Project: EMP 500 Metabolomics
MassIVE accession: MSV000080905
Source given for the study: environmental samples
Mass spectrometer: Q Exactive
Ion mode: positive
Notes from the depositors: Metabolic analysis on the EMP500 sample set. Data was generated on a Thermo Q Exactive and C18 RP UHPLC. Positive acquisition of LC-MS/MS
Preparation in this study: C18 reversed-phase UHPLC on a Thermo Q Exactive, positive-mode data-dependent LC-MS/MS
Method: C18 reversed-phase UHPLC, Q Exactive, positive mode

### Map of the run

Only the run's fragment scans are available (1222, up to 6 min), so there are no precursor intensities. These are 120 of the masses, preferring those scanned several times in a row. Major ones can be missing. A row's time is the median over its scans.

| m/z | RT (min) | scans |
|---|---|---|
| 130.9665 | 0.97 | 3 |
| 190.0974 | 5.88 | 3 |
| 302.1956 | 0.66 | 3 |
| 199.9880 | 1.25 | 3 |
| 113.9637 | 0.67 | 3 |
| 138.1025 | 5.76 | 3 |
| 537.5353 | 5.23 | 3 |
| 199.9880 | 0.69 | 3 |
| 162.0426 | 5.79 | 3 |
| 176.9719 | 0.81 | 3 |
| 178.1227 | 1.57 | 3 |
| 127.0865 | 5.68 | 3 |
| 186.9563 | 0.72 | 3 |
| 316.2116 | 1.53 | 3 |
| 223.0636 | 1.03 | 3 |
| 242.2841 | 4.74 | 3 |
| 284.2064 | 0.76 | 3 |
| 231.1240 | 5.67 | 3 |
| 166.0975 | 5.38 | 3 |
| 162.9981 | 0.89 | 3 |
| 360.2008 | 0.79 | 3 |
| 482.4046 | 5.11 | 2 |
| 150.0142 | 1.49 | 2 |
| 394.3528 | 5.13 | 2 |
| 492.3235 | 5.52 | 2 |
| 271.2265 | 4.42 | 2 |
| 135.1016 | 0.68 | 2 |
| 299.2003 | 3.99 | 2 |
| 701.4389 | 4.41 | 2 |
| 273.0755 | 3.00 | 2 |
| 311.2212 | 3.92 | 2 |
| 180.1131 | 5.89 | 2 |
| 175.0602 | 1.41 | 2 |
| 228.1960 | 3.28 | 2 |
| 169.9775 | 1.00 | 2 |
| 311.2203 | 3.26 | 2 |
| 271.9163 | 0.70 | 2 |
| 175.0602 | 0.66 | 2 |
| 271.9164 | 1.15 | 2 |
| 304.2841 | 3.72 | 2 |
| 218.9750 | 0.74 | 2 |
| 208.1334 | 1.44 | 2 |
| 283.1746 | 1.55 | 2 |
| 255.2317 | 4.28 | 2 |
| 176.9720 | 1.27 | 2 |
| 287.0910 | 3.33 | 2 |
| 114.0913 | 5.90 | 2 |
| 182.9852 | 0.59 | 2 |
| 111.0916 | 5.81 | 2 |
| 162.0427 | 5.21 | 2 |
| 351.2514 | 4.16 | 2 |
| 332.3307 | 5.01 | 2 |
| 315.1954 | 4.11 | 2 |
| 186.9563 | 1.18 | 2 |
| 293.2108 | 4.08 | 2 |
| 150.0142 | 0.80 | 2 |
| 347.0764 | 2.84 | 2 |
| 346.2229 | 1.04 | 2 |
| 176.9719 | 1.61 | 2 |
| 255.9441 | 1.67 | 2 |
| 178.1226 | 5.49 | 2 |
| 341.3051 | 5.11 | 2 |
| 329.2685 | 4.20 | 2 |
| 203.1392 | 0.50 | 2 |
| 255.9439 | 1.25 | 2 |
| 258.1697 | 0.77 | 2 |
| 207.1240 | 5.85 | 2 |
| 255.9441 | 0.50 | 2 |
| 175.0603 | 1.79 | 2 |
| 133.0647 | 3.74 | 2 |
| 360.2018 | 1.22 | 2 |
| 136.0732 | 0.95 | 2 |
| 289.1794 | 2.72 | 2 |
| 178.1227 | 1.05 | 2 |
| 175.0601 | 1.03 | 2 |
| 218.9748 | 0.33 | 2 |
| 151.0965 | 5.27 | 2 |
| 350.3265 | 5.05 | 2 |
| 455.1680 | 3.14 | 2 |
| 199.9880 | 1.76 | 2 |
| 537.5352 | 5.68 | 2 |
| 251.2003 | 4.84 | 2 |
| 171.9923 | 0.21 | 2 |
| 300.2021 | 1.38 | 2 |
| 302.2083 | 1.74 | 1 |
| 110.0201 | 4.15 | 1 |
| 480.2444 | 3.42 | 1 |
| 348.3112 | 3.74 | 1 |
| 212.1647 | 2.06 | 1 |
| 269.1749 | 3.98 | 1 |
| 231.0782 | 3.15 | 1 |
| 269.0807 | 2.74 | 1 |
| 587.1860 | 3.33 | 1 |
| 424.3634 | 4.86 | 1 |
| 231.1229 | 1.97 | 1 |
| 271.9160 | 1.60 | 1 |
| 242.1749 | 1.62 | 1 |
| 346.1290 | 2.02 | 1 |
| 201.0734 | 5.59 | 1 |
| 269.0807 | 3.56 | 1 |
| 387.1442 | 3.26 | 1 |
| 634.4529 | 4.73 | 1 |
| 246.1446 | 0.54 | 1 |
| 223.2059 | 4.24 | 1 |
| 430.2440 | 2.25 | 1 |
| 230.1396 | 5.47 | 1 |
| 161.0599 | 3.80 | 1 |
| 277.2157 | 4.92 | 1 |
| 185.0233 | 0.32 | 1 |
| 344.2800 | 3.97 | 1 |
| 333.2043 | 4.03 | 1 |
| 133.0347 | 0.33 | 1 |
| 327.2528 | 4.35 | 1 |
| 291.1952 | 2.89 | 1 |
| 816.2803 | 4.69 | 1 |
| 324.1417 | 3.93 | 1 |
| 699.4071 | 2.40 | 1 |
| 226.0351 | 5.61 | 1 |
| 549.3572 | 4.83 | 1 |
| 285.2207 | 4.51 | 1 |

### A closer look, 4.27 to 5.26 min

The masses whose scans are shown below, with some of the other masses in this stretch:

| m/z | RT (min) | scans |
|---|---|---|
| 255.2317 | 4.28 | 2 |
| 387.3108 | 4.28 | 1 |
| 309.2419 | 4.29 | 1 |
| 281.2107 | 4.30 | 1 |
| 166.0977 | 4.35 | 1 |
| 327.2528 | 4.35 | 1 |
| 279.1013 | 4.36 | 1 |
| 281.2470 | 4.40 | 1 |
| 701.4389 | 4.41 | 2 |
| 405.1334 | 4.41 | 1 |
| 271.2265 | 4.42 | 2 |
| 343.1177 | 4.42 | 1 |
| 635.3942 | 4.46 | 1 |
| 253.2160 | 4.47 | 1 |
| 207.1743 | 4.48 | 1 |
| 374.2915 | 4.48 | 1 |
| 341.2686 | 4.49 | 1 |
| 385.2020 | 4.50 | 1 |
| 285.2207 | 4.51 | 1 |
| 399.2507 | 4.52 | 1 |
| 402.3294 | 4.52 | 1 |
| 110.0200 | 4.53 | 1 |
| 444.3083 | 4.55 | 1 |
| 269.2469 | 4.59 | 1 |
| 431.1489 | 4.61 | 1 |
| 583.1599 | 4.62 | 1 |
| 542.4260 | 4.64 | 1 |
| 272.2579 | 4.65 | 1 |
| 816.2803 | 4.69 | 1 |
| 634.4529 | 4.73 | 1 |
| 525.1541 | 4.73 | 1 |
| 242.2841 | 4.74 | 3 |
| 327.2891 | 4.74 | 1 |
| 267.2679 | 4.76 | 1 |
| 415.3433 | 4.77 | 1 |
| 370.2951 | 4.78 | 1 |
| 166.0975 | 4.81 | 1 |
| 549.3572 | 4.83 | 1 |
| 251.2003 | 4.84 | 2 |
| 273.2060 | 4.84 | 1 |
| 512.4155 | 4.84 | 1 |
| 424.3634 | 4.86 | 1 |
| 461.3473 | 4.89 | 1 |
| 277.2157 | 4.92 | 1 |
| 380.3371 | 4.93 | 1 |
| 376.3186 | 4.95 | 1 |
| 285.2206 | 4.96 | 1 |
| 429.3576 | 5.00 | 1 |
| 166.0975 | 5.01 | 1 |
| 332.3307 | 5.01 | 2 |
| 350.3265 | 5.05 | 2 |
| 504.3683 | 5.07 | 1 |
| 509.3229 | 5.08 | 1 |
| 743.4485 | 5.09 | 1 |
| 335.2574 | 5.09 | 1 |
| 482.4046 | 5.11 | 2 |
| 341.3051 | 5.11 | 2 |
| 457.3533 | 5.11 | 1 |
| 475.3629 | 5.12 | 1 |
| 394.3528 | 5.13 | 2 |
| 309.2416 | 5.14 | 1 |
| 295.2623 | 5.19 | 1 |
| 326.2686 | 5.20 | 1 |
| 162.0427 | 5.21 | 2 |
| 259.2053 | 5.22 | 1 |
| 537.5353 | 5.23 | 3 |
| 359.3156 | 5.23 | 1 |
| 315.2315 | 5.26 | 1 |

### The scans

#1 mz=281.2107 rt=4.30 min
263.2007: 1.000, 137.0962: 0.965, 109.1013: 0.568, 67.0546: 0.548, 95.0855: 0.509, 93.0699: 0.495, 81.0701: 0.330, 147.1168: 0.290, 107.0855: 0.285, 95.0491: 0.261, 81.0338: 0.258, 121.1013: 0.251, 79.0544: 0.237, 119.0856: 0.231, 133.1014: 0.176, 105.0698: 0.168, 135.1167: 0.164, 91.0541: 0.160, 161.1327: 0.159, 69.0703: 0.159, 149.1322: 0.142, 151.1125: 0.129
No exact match. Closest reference: FA 18:3;O ([M+H]+ 295.2268), shifted by -14.0157 (-CH2). So [M+H]+ of C17H28O3. Probably one CH2 fewer (demethylated form or lower homolog); the site is not known. The scaffold is a hypothesis.
Assigned peaks: m/z 67.0546 C5H7+; m/z 69.0703 C5H9+; m/z 79.0544 C6H7+; m/z 81.0338 C5H5O+; m/z 81.0701 C6H9+; m/z 91.0541 C7H7+; m/z 93.0699 C7H9+; m/z 95.0491 C6H7O+; m/z 95.0855 C7H11+; m/z 105.0698 C8H9+; m/z 107.0855 C8H11+; m/z 109.1013 C8H13+; m/z 119.0856 C9H11+; m/z 121.1013 C9H13+; m/z 133.1014 C10H13+; m/z 135.1167 C10H15+; m/z 137.0962 C9H13O+; m/z 147.1168 C11H15+; m/z 149.1322 C11H17+; m/z 151.1125 C10H15O+; m/z 161.1327 C12H17+; m/z 263.2007 C17H27O2+ (loss of H2O)

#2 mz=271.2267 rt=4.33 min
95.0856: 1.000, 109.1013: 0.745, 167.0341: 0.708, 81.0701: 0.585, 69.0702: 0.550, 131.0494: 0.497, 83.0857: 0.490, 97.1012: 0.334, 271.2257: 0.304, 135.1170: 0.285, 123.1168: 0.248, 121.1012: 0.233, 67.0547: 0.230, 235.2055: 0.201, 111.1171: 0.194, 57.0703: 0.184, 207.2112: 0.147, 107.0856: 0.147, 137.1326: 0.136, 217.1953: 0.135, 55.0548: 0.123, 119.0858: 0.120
Ion C16H31O3+, likely [M+H]+ of C16H30O3; structure open. (p = 0.77).
Assigned peaks: m/z 55.0548 C4H7+; m/z 57.0703 C4H9+; m/z 67.0547 C5H7+; m/z 69.0702 C5H9+; m/z 81.0701 C6H9+; m/z 83.0857 C6H11+; m/z 95.0856 C7H11+; m/z 97.1012 C7H13+; m/z 107.0856 C8H11+; m/z 109.1013 C8H13+; m/z 111.1171 C8H15+; m/z 119.0858 C9H11+; m/z 121.1012 C9H13+; m/z 123.1168 C9H15+; m/z 135.1170 C10H15+; m/z 137.1326 C10H17+; m/z 207.2112 C15H27+ (loss of CH2O2 + H2O); m/z 217.1953 C16H25+ (loss of 3 H2O); m/z 235.2055 C16H27O+ (loss of 2 H2O); m/z 271.2257 C16H31O3+ (precursor)

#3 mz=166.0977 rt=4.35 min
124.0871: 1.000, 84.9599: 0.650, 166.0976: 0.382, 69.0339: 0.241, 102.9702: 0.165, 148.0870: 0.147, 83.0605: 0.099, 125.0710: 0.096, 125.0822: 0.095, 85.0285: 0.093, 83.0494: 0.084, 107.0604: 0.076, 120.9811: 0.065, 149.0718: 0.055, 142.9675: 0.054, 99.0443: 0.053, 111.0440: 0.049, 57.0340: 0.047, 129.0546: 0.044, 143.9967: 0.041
Ion C8H12N3O+, likely [M+H]+ of C8H11N3O; structure open. (p = 0.78).
Assigned peaks: m/z 57.0340 C3H5O+; m/z 69.0339 C4H5O+ (loss of C4H7N3); m/z 83.0494 C5H7O+ (loss of C3H5N3); m/z 83.0605 C4H7N2+ (loss of C4H5NO); m/z 107.0604 C6H7N2+ (loss of C2H5NO); m/z 124.0871 C6H10N3+ (loss of C2H2O); m/z 125.0710 C6H9N2O+ (loss of C2H3N); m/z 148.0870 C8H10N3+ (loss of H2O); m/z 149.0718 C8H9N2O+ (loss of NH3); m/z 166.0976 C8H12N3O+ (precursor)

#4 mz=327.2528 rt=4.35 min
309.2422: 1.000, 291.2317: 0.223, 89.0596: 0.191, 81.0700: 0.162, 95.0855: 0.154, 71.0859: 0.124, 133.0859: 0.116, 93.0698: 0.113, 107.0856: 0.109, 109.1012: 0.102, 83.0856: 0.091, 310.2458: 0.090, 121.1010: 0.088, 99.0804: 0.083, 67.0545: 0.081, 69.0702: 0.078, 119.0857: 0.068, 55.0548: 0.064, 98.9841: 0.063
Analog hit: FA 18:1;O2 | [M+H-H2O]+ | delta +30.0106 | +CH2O. Ion formula C19H35O4+. The link is tentative.
Assigned peaks: m/z 55.0548 C4H7+; m/z 67.0545 C5H7+; m/z 69.0702 C5H9+; m/z 71.0859 C5H11+; m/z 81.0700 C6H9+; m/z 83.0856 C6H11+; m/z 93.0698 C7H9+; m/z 95.0855 C7H11+; m/z 99.0804 C6H11O+; m/z 107.0856 C8H11+; m/z 109.1012 C8H13+; m/z 119.0857 C9H11+; m/z 121.1010 C9H13+; m/z 291.2317 C19H31O2+ (loss of 2 H2O); m/z 309.2422 C19H33O3+ (loss of H2O)

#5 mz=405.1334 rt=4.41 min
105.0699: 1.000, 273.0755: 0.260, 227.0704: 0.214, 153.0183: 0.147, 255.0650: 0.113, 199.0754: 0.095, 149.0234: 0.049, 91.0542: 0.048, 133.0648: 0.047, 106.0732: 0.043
Best ion formula, uncertain: C24H21O6+. (p = 0.74).
Assigned peaks: m/z 91.0542 C7H7+; m/z 105.0699 C8H9+; m/z 133.0648 C9H9O+; m/z 149.0234 C8H5O3+; m/z 153.0183 C7H5O4+; m/z 199.0754 C13H11O2+; m/z 227.0704 C14H11O3+; m/z 255.0650 C15H11O4+; m/z 273.0755 C15H13O5+

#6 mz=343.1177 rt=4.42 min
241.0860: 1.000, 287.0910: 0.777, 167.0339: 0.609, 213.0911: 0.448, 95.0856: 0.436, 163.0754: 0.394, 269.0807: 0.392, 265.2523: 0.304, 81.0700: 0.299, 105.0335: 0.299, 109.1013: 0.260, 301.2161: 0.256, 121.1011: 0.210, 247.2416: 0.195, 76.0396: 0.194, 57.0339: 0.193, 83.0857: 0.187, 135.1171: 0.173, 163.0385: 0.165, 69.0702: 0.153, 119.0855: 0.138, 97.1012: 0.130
Best ion formula, uncertain: C19H19O6+. (p = 0.80).
Assigned peaks: m/z 57.0339 C3H5O+; m/z 69.0702 C5H9+; m/z 81.0700 C6H9+; m/z 83.0857 C6H11+; m/z 95.0856 C7H11+; m/z 97.1012 C7H13+; m/z 105.0335 C7H5O+; m/z 109.1013 C8H13+; m/z 119.0855 C9H11+; m/z 121.1011 C9H13+; m/z 163.0385 C9H7O3+; m/z 163.0754 C10H11O2+; m/z 167.0339 C8H7O4+; m/z 213.0911 C14H13O2+; m/z 241.0860 C15H13O3+; m/z 269.0807 C16H13O4+ (loss of C3H6O2); m/z 287.0910 C16H15O5+ (loss of C3H4O)

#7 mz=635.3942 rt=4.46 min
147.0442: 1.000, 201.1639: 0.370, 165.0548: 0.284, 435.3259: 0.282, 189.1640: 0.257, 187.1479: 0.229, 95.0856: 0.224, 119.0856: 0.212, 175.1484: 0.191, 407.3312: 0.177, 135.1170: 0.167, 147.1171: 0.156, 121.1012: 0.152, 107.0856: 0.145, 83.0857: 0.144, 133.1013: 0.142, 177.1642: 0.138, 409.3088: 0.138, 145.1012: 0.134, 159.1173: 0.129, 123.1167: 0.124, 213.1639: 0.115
Ion C39H55O7+, likely [M+H]+ of C39H54O7; structure open. (p = 0.99).
Assigned peaks: m/z 83.0857 C6H11+; m/z 95.0856 C7H11+; m/z 107.0856 C8H11+; m/z 119.0856 C9H11+; m/z 121.1012 C9H13+; m/z 123.1167 C9H15+; m/z 133.1013 C10H13+; m/z 135.1170 C10H15+; m/z 145.1012 C11H13+; m/z 147.0442 C9H7O2+; m/z 147.1171 C11H15+; m/z 159.1173 C12H15+; m/z 165.0548 C9H9O3+; m/z 175.1484 C13H19+; m/z 177.1642 C13H21+; m/z 187.1479 C14H19+; m/z 189.1640 C14H21+; m/z 201.1639 C15H21+; m/z 213.1639 C16H21+; m/z 407.3312 C29H43O+; m/z 409.3088 C28H41O2+; m/z 435.3259 C30H43O2+

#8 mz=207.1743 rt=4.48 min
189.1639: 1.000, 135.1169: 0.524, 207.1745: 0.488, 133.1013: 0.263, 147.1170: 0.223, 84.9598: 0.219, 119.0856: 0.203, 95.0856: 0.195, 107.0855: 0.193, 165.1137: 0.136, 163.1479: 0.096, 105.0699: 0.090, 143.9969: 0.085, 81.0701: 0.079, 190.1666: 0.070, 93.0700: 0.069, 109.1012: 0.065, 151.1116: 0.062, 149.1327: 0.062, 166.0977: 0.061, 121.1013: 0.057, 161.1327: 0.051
The ion is C14H23O+. (p = 1.00).
Assigned peaks: m/z 81.0701 C6H9+; m/z 93.0700 C7H9+; m/z 95.0856 C7H11+; m/z 105.0699 C8H9+; m/z 107.0855 C8H11+; m/z 109.1012 C8H13+ (loss of C6H10O); m/z 119.0856 C9H11+ (loss of C5H12O); m/z 121.1013 C9H13+ (loss of C5H10O); m/z 133.1013 C10H13+ (loss of C4H10O); m/z 135.1169 C10H15+ (loss of C4H8O); m/z 147.1170 C11H15+ (loss of C3H8O); m/z 149.1327 C11H17+ (loss of C3H6O); m/z 151.1116 C10H15O+ (loss of C4H8); m/z 161.1327 C12H17+ (loss of C2H6O); m/z 163.1479 C12H19+ (loss of C2H4O); m/z 189.1639 C14H21+ (loss of H2O); m/z 207.1745 C14H23O+ (precursor)

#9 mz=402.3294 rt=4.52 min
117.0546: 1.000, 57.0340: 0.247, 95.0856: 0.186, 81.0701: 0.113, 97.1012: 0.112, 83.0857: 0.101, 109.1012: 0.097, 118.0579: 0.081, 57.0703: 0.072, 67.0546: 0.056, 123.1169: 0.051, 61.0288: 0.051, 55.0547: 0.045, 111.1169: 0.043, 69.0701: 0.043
By mass alone: 123.1169 C9H15+, 117.0546 C5H9O3+, 109.1012 C8H13+, 97.1012 C7H13+, 95.0856 C7H11+, 83.0857 C6H11+, 81.0701 C6H9+, 67.0546 C5H7+, 61.0288 C2H5O2+, 57.0703 C4H9+, 57.0340 C3H5O+.

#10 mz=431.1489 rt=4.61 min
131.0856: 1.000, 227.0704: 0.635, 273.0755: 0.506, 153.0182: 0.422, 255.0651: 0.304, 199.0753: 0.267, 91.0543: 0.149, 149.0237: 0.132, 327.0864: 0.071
Candidate ion formulas, none certain: C26H23O6+ 0.69; C18H27N2O8S+ 0.25. Under C26H23O6+: peaks explained: 327.0864 C18H15O6+, 273.0755 C15H13O5+, 255.0651 C15H11O4+, 227.0704 C14H11O3+, 199.0753 C13H11O2+, 153.0182 C7H5O4+, 149.0237 C8H5O3+, 131.0856 C10H11+, 91.0543 C7H7+.

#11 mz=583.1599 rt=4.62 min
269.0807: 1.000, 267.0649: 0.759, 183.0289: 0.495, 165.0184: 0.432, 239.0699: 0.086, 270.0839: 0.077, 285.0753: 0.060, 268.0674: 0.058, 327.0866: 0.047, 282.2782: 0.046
Candidate ion formulas, none certain: C25H31N2O12S+ 0.40.

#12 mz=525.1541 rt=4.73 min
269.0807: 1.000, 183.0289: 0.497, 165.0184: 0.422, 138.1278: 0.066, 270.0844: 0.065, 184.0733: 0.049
Best ion formula, uncertain: C31H25O8+. (p = 0.87).
Assigned peaks: m/z 165.0184 C8H5O4+; m/z 183.0289 C8H7O5+; m/z 269.0807 C16H13O4+

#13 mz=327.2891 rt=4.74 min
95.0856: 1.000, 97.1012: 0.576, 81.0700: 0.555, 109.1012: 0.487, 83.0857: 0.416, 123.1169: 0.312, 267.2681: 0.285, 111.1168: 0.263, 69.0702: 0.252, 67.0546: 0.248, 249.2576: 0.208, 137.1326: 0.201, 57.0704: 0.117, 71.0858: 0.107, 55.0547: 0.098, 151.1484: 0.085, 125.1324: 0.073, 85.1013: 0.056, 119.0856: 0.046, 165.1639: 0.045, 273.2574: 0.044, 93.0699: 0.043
The ion is C20H39O3+. (p = 0.99).
Assigned peaks: m/z 55.0547 C4H7+; m/z 57.0704 C4H9+; m/z 67.0546 C5H7+; m/z 69.0702 C5H9+; m/z 71.0858 C5H11+; m/z 81.0700 C6H9+; m/z 83.0857 C6H11+; m/z 85.1013 C6H13+; m/z 93.0699 C7H9+; m/z 95.0856 C7H11+; m/z 97.1012 C7H13+; m/z 109.1012 C8H13+; m/z 111.1168 C8H15+; m/z 119.0856 C9H11+; m/z 123.1169 C9H15+; m/z 125.1324 C9H17+; m/z 137.1326 C10H17+; m/z 151.1484 C11H19+; m/z 165.1639 C12H21+; m/z 249.2576 C18H33+ (loss of C2H6O3); m/z 267.2681 C18H35O+ (loss of C2H4O2); m/z 273.2574 C20H33+ (loss of 3 H2O)

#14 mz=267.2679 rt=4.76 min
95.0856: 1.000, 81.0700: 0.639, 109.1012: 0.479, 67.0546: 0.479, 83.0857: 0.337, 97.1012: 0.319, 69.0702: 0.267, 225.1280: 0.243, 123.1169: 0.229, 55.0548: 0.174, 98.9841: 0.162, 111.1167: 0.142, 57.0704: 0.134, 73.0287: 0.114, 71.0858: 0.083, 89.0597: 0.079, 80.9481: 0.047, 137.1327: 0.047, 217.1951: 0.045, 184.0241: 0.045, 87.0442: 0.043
The ion is C18H35O+. (p = 1.00).
Assigned peaks: m/z 55.0548 C4H7+; m/z 57.0704 C4H9+; m/z 67.0546 C5H7+; m/z 69.0702 C5H9+; m/z 71.0858 C5H11+; m/z 81.0700 C6H9+; m/z 83.0857 C6H11+; m/z 95.0856 C7H11+; m/z 97.1012 C7H13+; m/z 109.1012 C8H13+; m/z 111.1167 C8H15+; m/z 123.1169 C9H15+; m/z 137.1327 C10H17+

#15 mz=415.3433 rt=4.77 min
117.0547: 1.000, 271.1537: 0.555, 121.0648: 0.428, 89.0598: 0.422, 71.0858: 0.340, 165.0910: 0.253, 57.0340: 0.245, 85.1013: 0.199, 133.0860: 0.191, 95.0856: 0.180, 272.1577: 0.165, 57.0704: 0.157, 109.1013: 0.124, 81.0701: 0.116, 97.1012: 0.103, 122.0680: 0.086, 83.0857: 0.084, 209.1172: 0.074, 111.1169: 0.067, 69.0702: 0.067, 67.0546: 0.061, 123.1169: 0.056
By mass alone: 123.1169 C9H15+, 117.0547 C5H9O3+, 111.1169 C8H15+, 109.1013 C8H13+, 97.1012 C7H13+, 95.0856 C7H11+, 89.0598 C4H9O2+, 85.1013 C6H13+, 83.0857 C6H11+, 81.0701 C6H9+, 71.0858 C5H11+, 69.0702 C5H9+, 67.0546 C5H7+, 57.0704 C4H9+, 57.0340 C3H5O+.

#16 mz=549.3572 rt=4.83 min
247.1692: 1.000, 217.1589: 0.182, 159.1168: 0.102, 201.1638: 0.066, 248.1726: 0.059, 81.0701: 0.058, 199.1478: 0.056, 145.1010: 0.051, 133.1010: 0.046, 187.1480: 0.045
Best ion formula, uncertain: C35H49O5+. (p = 0.78).
Assigned peaks: m/z 81.0701 C6H9+; m/z 133.1010 C10H13+; m/z 145.1010 C11H13+; m/z 159.1168 C12H15+; m/z 187.1480 C14H19+; m/z 199.1478 C15H19+; m/z 201.1638 C15H21+; m/z 217.1589 C15H21O+; m/z 247.1692 C16H23O2+

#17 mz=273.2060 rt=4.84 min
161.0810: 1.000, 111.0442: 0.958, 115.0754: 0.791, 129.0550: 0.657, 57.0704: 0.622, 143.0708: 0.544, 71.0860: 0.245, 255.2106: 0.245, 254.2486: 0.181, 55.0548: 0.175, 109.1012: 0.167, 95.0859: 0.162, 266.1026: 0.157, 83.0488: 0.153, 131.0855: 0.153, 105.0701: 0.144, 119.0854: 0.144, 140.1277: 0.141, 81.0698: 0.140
Ion C15H29O4+, likely [M+H]+ of C15H28O4; structure open. (p = 0.96).
Assigned peaks: m/z 55.0548 C4H7+; m/z 57.0704 C4H9+; m/z 71.0860 C5H11+; m/z 81.0698 C6H9+; m/z 83.0488 C5H7O+; m/z 95.0859 C7H11+; m/z 105.0701 C8H9+; m/z 109.1012 C8H13+; m/z 111.0442 C6H7O2+; m/z 115.0754 C6H11O2+; m/z 119.0854 C9H11+; m/z 129.0550 C6H9O3+; m/z 131.0855 C10H11+; m/z 143.0708 C7H11O3+; m/z 161.0810 C7H13O4+

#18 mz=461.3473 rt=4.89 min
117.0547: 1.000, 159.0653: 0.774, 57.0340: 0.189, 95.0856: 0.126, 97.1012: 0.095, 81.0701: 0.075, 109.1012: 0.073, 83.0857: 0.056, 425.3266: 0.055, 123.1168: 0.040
Best ion formula, uncertain: C25H49O7+.
Assigned peaks: m/z 57.0340 C3H5O+; m/z 81.0701 C6H9+; m/z 83.0857 C6H11+; m/z 95.0856 C7H11+; m/z 97.1012 C7H13+; m/z 109.1012 C8H13+; m/z 117.0547 C5H9O3+; m/z 123.1168 C9H15+; m/z 159.0653 C7H11O4+; m/z 425.3266 C25H45O5+ (loss of 2 H2O)

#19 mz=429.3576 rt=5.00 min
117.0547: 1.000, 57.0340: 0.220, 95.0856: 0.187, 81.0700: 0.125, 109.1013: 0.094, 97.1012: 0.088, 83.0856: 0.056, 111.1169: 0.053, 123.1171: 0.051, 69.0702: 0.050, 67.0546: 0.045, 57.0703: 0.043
Ion C25H49O5+, likely [M+H]+ of C25H48O5; structure open. (p = 0.97).
Assigned peaks: m/z 57.0340 C3H5O+; m/z 57.0703 C4H9+; m/z 67.0546 C5H7+; m/z 69.0702 C5H9+; m/z 81.0700 C6H9+; m/z 83.0856 C6H11+; m/z 95.0856 C7H11+; m/z 97.1012 C7H13+; m/z 109.1013 C8H13+; m/z 111.1169 C8H15+; m/z 117.0547 C5H9O3+; m/z 123.1171 C9H15+

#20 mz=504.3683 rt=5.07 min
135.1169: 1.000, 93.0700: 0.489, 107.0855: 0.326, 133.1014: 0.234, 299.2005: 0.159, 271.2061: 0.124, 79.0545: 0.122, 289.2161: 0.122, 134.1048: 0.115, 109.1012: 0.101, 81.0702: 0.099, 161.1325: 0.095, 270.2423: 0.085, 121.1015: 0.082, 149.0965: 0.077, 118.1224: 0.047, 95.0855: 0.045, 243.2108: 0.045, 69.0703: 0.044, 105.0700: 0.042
Ion C30H50NO5+, likely [M+NH4]+ of C30H46O5; structure open. (p = 0.91).
Assigned peaks: m/z 69.0703 C5H9+; m/z 79.0545 C6H7+; m/z 81.0702 C6H9+; m/z 93.0700 C7H9+; m/z 95.0855 C7H11+; m/z 105.0700 C8H9+; m/z 107.0855 C8H11+; m/z 109.1012 C8H13+; m/z 121.1015 C9H13+; m/z 133.1014 C10H13+; m/z 135.1169 C10H15+; m/z 149.0965 C10H13O+; m/z 161.1325 C12H17+; m/z 243.2108 C18H27+; m/z 270.2423 C16H32NO2+; m/z 271.2061 C19H27O+; m/z 289.2161 C19H29O2+; m/z 299.2005 C20H27O2+

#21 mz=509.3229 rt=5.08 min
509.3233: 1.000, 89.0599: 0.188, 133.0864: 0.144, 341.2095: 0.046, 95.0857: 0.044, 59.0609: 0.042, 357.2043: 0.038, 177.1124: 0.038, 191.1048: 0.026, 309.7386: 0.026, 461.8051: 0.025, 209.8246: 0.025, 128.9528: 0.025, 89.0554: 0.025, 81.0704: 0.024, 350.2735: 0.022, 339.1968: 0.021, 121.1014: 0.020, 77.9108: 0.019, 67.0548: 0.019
Comes out with scan 20, and together they fit one molecule, C30H46O5, as [M+NH4]+ there and [M+Na]+ here. That would make the ion C30H46NaO5+.
Assigned peaks: m/z 67.0548 C5H7+; m/z 81.0704 C6H9+; m/z 95.0857 C7H11+; m/z 121.1014 C9H13+; m/z 191.1048 C10H16NaO2+; m/z 339.1968 C22H27O3+; m/z 341.2095 C20H30NaO3+; m/z 357.2043 C20H30NaO4+; m/z 509.3233 C30H46NaO5+ (precursor)

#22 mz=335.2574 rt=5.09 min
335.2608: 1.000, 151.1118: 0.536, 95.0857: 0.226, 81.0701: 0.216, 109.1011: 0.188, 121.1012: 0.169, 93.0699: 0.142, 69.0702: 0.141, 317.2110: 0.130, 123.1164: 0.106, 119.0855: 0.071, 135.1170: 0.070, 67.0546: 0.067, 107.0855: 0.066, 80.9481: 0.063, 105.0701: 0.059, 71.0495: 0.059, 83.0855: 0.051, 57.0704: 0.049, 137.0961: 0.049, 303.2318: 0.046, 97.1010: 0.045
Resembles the [M+H]+ spectrum of FA 18:4 (m/z 277.2162); the precursor differs by +C3H6O. Ion C21H35O3+, neutral C21H34O3. The link is tentative.
Assigned peaks: m/z 57.0704 C4H9+; m/z 67.0546 C5H7+; m/z 69.0702 C5H9+; m/z 71.0495 C4H7O+; m/z 81.0701 C6H9+; m/z 83.0855 C6H11+; m/z 93.0699 C7H9+; m/z 95.0857 C7H11+; m/z 97.1010 C7H13+; m/z 105.0701 C8H9+; m/z 107.0855 C8H11+; m/z 109.1011 C8H13+; m/z 119.0855 C9H11+; m/z 121.1012 C9H13+; m/z 123.1164 C9H15+; m/z 135.1170 C10H15+; m/z 137.0961 C9H13O+; m/z 151.1118 C10H15O+; m/z 335.2608 C21H35O3+ (precursor)

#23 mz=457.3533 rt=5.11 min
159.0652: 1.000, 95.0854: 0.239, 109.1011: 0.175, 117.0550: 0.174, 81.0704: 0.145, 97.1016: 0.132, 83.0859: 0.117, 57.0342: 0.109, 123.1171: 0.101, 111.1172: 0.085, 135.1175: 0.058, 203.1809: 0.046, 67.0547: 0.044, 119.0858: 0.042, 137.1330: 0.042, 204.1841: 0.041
Candidate ion formulas, none certain: C26H49O6+ 0.82. If right, neutral C26H48O6, [M+H]+. Under C26H49O6+: fragment formulas: 159.0652 C7H11O4+, 137.1330 C10H17+, 135.1175 C10H15+, 123.1171 C9H15+, 119.0858 C9H11+, 117.0550 C5H9O3+, 111.1172 C8H15+, 109.1011 C8H13+, 97.1016 C7H13+, 95.0854 C7H11+, 83.0859 C6H11+, 81.0704 C6H9+, 67.0547 C5H7+, 57.0342 C3H5O+.

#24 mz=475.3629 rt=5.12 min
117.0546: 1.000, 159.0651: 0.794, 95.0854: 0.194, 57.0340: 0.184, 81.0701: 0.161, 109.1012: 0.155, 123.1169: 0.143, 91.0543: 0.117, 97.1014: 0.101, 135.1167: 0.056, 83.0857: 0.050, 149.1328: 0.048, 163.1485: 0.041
Best ion formula, uncertain: C26H51O7+.
Assigned peaks: m/z 57.0340 C3H5O+; m/z 81.0701 C6H9+; m/z 83.0857 C6H11+; m/z 91.0543 C7H7+; m/z 95.0854 C7H11+; m/z 97.1014 C7H13+; m/z 109.1012 C8H13+; m/z 117.0546 C5H9O3+; m/z 123.1169 C9H15+; m/z 135.1167 C10H15+; m/z 149.1328 C11H17+; m/z 159.0651 C7H11O4+; m/z 163.1485 C12H19+

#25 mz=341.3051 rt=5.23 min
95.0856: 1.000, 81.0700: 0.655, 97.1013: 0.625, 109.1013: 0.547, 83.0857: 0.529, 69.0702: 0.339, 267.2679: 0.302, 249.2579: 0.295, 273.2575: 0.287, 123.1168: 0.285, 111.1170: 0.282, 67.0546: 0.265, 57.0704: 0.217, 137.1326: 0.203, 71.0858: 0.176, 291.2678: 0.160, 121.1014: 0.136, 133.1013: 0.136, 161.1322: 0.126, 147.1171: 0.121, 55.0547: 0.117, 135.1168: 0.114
The ion is C21H41O3+. (p = 1.00).
Assigned peaks: m/z 55.0547 C4H7+; m/z 57.0704 C4H9+; m/z 67.0546 C5H7+; m/z 69.0702 C5H9+; m/z 71.0858 C5H11+; m/z 81.0700 C6H9+; m/z 83.0857 C6H11+; m/z 95.0856 C7H11+; m/z 97.1013 C7H13+; m/z 109.1013 C8H13+; m/z 111.1170 C8H15+; m/z 121.1014 C9H13+; m/z 123.1168 C9H15+; m/z 133.1013 C10H13+; m/z 135.1168 C10H15+; m/z 137.1326 C10H17+; m/z 147.1171 C11H15+; m/z 161.1322 C12H17+; m/z 249.2579 C18H33+ (loss of C3H8O3); m/z 267.2679 C18H35O+ (loss of C3H6O2); m/z 273.2575 C20H33+; m/z 291.2678 C20H35O+

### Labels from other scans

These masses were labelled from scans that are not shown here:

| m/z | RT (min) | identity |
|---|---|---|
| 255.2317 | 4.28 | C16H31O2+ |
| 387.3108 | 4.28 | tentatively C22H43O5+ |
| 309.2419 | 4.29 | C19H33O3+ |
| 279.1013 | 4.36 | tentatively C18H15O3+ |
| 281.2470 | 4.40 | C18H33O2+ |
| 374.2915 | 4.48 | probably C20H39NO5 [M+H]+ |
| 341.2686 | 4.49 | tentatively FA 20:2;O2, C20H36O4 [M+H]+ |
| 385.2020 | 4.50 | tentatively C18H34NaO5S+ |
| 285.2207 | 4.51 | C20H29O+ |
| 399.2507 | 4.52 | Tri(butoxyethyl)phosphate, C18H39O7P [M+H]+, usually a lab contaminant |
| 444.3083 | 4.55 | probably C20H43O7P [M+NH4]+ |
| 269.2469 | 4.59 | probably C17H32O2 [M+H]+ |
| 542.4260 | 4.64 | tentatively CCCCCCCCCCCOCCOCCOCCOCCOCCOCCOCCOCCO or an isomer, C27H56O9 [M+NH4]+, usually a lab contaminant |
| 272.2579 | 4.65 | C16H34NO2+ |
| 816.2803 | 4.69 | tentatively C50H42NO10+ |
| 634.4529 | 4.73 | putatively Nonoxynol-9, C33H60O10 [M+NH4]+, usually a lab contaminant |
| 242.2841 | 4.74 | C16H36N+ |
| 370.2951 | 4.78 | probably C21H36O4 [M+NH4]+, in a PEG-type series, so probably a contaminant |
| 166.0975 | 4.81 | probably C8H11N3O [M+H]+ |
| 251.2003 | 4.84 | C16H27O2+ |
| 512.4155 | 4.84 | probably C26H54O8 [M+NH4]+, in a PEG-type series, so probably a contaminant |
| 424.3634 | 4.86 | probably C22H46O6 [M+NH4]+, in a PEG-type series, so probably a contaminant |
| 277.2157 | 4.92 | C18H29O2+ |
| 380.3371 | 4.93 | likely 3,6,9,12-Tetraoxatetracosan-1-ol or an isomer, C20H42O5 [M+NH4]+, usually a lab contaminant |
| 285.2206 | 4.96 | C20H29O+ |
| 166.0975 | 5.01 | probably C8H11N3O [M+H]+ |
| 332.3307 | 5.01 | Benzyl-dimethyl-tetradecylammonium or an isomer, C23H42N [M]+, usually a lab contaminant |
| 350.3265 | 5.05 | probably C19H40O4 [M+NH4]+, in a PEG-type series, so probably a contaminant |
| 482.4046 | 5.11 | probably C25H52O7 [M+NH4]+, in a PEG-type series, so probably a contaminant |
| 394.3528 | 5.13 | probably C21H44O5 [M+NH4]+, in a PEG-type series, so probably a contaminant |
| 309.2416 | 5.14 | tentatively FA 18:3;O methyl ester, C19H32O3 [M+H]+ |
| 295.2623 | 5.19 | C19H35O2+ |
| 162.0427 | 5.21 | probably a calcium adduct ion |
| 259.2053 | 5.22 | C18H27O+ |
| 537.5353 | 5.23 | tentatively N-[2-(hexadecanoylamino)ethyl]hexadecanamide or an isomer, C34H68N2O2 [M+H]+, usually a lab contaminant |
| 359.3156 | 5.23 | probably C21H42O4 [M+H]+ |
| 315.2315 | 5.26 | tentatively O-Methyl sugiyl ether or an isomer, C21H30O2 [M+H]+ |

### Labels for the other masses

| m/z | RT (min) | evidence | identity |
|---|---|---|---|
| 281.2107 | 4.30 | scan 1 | probably C17H28O3 [M+H]+ |
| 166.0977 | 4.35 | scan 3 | probably C8H11N3O [M+H]+ |
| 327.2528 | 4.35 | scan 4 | C19H35O4+ |
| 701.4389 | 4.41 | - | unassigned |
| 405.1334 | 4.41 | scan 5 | tentatively C24H21O6+ |
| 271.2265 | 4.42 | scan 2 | probably C16H30O3 [M+H]+ |
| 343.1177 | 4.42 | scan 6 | tentatively C19H19O6+ |
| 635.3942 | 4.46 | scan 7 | probably C39H54O7 [M+H]+ |
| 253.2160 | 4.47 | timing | probably [M+H-H2O]+ of the molecule that gives 271.2265 (C16H30O3) |
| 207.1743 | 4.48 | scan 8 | C14H23O+ |
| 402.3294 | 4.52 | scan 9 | unassigned |
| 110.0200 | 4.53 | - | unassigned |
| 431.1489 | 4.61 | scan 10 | unassigned |
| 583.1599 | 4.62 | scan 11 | unassigned |
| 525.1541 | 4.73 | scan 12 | tentatively C31H25O8+ |
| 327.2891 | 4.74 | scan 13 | C20H39O3+ |
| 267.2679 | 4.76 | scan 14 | C18H35O+ |
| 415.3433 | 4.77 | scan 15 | unassigned |
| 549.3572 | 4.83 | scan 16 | tentatively C35H49O5+ |
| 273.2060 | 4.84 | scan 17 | probably C15H28O4 [M+H]+ |
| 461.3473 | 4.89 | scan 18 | tentatively C25H49O7+ |
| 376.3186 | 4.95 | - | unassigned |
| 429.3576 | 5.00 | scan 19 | probably C25H48O5 [M+H]+ |
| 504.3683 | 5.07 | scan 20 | probably C30H46O5 [M+NH4]+ |
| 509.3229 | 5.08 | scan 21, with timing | probably [M+Na]+ of the molecule that gives 504.3683 (C30H46O5) |
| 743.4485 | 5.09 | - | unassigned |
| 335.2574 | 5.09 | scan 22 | probably C21H34O3 [M+H]+ |
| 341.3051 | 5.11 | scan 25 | C21H41O3+ |
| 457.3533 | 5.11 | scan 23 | unassigned |
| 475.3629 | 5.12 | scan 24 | tentatively C26H51O7+ |
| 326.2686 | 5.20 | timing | probably [M+NH4]+ of the molecule that gives 309.2416 (tentatively FA 18:3;O methyl ester) |

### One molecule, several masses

- At 4.42 min, 2 masses probably come from one molecule, C16H30O3: 271.2265 [M+H]+ and 253.2160 [M+H-H2O]+.
- At 5.07 min, 2 masses probably come from one molecule, C30H46O5: 504.3683 [M+NH4]+ and 509.3229 [M+Na]+.
- At 5.14 min, 2 masses probably come from one molecule, tentatively FA 18:3;O methyl ester (C19H32O3): 309.2416 [M+H]+ and 326.2686 [M+NH4]+.